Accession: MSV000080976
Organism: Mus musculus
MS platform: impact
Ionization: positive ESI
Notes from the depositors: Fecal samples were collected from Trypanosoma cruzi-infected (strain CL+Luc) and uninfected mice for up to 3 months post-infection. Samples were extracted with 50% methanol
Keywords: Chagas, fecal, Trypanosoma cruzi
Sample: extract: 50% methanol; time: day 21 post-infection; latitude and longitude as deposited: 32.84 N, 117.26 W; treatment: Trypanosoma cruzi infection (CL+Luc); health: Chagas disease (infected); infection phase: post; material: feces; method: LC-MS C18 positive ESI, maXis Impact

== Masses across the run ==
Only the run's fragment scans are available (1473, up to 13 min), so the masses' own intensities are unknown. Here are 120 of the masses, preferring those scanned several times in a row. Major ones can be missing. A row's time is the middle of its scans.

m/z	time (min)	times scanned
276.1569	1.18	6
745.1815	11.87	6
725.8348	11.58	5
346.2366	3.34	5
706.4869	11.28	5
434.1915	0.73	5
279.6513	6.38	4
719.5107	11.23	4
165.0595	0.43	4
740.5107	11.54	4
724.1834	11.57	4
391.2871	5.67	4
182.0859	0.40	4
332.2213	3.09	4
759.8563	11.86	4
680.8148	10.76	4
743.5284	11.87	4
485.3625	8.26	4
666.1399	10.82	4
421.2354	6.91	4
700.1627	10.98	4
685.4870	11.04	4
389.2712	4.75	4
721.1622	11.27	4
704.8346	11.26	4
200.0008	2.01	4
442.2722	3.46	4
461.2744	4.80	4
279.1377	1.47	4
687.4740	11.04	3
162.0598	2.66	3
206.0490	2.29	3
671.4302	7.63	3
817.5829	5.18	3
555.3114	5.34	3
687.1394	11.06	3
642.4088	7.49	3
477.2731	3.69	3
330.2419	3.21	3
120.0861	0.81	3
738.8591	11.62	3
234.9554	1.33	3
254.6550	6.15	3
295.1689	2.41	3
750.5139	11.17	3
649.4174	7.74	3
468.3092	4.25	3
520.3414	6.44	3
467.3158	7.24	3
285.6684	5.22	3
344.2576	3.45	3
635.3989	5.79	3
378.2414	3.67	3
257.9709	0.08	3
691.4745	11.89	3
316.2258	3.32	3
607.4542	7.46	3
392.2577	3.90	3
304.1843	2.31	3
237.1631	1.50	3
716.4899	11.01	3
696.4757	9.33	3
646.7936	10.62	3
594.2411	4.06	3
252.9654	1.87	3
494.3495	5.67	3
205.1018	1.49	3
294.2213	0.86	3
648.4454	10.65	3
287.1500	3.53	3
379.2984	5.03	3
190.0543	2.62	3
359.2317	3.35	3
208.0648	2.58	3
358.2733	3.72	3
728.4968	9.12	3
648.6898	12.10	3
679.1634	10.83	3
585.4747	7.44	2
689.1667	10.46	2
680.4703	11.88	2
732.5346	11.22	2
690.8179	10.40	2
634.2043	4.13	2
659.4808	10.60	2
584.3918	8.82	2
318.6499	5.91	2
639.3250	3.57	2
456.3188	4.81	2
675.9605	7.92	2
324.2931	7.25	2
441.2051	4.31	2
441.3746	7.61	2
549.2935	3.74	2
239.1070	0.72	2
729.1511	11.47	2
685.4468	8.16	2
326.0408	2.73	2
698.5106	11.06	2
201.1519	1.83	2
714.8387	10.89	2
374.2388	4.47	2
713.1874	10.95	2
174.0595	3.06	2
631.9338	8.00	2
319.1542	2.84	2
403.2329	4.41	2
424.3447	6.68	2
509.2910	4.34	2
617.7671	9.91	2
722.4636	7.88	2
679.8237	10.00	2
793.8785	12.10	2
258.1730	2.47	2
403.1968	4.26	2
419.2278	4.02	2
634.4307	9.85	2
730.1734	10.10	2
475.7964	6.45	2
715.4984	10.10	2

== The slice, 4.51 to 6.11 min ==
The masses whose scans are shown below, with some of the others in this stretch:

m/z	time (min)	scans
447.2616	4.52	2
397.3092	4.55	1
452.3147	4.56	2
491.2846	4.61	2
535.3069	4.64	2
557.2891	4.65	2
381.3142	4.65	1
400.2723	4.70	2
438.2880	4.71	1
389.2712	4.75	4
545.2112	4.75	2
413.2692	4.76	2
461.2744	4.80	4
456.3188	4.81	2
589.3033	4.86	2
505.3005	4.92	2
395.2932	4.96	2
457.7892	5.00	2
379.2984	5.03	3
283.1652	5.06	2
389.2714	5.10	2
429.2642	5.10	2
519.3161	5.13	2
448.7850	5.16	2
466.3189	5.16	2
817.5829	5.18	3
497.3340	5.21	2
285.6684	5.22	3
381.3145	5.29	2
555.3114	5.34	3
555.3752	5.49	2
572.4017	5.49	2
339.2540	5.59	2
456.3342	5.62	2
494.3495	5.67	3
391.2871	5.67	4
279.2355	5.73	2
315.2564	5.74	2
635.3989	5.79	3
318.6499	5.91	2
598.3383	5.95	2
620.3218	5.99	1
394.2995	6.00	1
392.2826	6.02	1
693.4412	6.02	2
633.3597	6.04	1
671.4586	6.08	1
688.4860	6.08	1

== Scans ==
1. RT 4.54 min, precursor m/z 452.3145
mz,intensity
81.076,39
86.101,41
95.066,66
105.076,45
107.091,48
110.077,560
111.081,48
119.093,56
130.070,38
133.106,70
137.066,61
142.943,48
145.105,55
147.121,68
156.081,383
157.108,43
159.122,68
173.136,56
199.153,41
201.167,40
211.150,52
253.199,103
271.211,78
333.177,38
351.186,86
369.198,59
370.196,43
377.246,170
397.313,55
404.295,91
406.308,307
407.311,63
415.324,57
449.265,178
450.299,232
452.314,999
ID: Composition C24H42N3O5+; not identified further. A better scan would help confirm this.

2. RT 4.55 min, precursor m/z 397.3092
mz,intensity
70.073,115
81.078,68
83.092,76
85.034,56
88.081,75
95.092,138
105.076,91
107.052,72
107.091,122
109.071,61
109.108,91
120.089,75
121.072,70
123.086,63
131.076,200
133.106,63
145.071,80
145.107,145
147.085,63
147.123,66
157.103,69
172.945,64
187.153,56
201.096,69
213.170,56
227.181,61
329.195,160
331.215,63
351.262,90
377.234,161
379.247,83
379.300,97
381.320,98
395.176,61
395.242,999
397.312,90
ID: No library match. No formula scored well. Low-mass fragments fit 157.103 C12H13+.

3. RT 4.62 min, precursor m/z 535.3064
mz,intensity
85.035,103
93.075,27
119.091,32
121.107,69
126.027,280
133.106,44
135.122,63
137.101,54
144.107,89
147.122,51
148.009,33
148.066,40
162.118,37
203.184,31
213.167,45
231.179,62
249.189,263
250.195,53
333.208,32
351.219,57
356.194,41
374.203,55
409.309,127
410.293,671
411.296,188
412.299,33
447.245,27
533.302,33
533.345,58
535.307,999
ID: Ion formula probably C25H47N2O8S+.
Chance of each structure for C25H46N2O8S [M+H]+: C[N+](C)(C)CC(CC(=O)[O-])OC(=O)CCCCCCCC=CCCCCCC(=O)NCCS(=O)(=O)O (in silico) (22%) | something else (78%)
Peak assignments: m/z 119.091 C6H15S+ | m/z 133.106 C7H17S+ | m/z 147.122 C8H19S+ | m/z 148.009 C4H6NO3S+ | m/z 203.184 C12H27S+ | m/z 213.167 C13H25S+ | m/z 231.179 C13H27OS+ | m/z 249.189 C13H29O2S+ | m/z 356.194 C18H30NO4S+ | m/z 374.203 C18H32NO5S+ | m/z 447.245 C22H39O7S+

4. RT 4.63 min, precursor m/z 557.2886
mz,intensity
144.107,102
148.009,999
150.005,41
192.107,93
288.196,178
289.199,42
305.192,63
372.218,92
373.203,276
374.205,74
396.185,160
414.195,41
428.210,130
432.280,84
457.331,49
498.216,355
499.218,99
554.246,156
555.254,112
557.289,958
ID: Ion formula probably C25H46N2NaO8S+. This ion alone may not settle the call.
Peak assignments: m/z 150.005 C3H4NO6+ | m/z 192.107 C8H18NO2S+ | m/z 396.185 C18H31NNaO5S+ | m/z 498.216 C22H37NNaO8S+ | m/z 557.289 C25H46N2NaO8S+ precursor

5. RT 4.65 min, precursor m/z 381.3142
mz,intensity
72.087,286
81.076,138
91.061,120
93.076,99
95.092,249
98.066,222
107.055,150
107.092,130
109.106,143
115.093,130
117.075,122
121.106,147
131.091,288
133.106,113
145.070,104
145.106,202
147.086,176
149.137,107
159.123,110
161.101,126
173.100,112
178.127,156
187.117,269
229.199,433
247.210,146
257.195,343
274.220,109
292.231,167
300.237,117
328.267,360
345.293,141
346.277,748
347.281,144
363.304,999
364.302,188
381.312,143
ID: Ion formula probably C22H41N2O3+. A better scan would help confirm this. Much of the strong signal is not assigned to this ion.

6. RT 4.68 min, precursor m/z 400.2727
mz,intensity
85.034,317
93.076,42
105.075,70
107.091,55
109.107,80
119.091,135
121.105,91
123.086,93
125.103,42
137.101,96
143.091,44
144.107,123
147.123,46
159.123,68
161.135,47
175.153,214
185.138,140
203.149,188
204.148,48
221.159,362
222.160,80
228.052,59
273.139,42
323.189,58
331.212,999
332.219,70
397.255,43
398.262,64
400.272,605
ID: Composition C21H38NO6+; not identified further.

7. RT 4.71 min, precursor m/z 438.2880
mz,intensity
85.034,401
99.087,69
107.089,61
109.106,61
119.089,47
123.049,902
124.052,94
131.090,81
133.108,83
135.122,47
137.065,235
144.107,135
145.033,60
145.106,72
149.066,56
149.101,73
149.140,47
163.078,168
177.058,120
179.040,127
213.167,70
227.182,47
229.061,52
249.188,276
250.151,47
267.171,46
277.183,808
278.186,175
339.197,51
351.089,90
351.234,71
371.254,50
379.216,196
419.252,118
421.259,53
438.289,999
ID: Ion formula probably C24H40NO6+. A better scan would help confirm this.

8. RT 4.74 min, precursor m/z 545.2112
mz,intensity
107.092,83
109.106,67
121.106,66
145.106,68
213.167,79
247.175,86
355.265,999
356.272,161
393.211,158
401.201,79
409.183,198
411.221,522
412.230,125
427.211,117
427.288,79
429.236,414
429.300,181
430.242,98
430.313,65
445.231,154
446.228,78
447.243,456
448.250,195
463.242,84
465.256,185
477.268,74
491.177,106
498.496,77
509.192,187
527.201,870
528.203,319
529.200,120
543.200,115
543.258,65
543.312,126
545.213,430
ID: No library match. Ranked ion formulas (unconfirmed): C23H37N4O7S2+, score 0.09. Precursor loses H2O to 527.201, 2 H2O to 509.192, 3 H2O to 491.177, SO3 to 465.256.

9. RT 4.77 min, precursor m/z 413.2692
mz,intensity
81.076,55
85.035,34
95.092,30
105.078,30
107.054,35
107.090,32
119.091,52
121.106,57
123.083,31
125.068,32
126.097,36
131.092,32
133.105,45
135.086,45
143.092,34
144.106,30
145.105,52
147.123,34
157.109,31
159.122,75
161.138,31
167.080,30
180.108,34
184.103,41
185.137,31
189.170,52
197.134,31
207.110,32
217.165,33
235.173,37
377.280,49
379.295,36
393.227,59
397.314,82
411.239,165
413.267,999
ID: Ion formula probably C24H38NaO4+. A better scan would help confirm this.

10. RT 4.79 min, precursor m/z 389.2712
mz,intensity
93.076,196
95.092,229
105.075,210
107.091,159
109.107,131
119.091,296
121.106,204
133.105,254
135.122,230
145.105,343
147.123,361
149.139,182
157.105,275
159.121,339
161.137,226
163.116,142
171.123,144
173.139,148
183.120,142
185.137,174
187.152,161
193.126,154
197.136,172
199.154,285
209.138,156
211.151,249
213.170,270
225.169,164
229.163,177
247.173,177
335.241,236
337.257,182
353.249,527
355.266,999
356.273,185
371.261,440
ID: Composition C24H37O4+; not identified further. A better scan would help confirm this. Much of the strong signal is not assigned to this ion.

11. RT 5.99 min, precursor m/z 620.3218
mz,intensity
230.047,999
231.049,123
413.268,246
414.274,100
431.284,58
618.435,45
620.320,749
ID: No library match. Ranked ion formulas (unconfirmed): C29H51NO11P+, score 0.25.

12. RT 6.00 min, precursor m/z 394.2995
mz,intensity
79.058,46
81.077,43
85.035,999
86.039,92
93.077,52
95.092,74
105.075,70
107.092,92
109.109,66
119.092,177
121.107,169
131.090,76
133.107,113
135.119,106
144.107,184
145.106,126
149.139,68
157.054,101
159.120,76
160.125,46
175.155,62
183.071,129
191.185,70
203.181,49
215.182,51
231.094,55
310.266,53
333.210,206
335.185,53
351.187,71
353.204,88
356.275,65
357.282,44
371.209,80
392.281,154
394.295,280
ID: Ion formula probably C23H40NO4+. A better scan would help confirm this. Much of the strong signal is not assigned to this ion.

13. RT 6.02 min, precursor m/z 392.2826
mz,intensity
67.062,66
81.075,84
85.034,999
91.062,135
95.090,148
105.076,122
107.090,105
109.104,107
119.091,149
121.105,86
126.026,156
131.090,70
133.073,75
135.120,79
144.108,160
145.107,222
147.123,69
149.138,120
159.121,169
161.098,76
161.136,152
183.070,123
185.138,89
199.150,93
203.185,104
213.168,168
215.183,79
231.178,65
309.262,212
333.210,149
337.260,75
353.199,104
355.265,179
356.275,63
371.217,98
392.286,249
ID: Ion formula probably C23H38NO4+. A better scan would help confirm this. Much of the strong signal is not assigned to this ion.

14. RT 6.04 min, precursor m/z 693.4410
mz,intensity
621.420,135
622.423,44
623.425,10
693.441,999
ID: Ion C33H66NaO13+, likely [M+Na]+ of C33H66O13; structure open. This ion alone may not settle the call.

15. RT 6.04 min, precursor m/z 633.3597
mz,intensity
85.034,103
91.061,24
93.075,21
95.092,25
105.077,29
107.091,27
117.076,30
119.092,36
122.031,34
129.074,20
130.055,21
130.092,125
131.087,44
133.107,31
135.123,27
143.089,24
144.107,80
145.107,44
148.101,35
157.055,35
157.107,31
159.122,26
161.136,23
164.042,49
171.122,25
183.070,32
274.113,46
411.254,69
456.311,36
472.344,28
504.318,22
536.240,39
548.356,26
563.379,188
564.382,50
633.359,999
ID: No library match. No formula scored well. Precursor loses C5H7NO3 to 504.318. Low-mass fragments fit 131.087 C10H11+.

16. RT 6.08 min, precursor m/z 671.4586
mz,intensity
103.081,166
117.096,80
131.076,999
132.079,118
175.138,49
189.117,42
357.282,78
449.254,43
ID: Appears at about the same time as scan 14, and the two masses fit one molecule, C33H66O13, as [M+Na]+ there and [M+H]+ here. So this ion is probably C33H67O13+.

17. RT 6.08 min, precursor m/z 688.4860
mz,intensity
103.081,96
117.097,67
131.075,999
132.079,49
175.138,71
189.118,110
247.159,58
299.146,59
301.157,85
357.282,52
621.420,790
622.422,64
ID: Elutes with scan 14, and together they fit one molecule, C33H66O13, as [M+Na]+ there and [M+NH4]+ here. The ion is then C33H70NO13+.

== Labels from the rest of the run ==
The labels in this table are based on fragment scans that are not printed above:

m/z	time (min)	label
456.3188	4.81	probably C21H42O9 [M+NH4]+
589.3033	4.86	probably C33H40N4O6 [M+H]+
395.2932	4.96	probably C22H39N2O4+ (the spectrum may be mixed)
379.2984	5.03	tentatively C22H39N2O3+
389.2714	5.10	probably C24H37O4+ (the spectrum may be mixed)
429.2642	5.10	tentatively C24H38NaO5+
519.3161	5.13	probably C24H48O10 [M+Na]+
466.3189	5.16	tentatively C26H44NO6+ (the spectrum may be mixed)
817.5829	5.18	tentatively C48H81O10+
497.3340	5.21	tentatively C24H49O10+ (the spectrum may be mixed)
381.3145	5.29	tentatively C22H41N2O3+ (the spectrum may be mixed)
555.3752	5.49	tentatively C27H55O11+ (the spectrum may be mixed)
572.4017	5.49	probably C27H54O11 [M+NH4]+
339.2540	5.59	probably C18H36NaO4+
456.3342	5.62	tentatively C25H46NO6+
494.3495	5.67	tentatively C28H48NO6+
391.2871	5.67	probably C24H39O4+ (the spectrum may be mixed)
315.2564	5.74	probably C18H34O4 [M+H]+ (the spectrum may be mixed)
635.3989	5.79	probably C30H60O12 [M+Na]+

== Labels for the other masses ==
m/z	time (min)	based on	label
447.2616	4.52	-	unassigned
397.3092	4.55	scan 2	unassigned
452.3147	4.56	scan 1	probably C24H42N3O5+
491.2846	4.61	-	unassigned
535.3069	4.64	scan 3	tentatively C25H47N2O8S+
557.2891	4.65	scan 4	tentatively C25H46N2NaO8S+
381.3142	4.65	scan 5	tentatively C22H41N2O3+ (the spectrum may be mixed)
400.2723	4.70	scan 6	probably C21H38NO6+
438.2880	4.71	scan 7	tentatively C24H40NO6+
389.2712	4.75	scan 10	probably C24H37O4+ (the spectrum may be mixed)
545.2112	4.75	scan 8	unassigned
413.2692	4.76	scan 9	tentatively C24H38NaO4+
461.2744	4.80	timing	probably [M+Na]+ of the molecule that gives 456.3188 (C21H42O9)
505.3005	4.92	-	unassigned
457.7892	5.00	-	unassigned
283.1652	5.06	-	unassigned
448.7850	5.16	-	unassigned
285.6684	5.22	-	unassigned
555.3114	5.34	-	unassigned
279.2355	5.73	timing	probably [M+H-2H2O]+ of the molecule that gives 315.2564 (C18H34O4)
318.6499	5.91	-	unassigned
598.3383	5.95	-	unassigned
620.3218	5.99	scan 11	unassigned
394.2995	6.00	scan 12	tentatively C23H40NO4+ (the spectrum may be mixed)
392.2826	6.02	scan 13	tentatively C23H38NO4+ (the spectrum may be mixed)
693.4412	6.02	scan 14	probably C33H66O13 [M+Na]+
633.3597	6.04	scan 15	unassigned
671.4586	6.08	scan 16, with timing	probably [M+H]+ of the molecule that gives 693.4412 (C33H66O13)
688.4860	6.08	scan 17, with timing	probably [M+NH4]+ of the molecule that gives 693.4412 (C33H66O13)

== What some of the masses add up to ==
- At 4.81 min, 2 masses probably come from one molecule, C21H42O9: 456.3188 [M+NH4]+ and 461.2744 [M+Na]+.
- At 5.74 min, 2 masses probably come from one molecule, C18H34O4: 315.2564 [M+H]+ and 279.2355 [M+H-2H2O]+.
- At 6.02 min, 3 masses probably come from one molecule, C33H66O13: 693.4412 [M+Na]+, 671.4586 [M+H]+ and 688.4860 [M+NH4]+.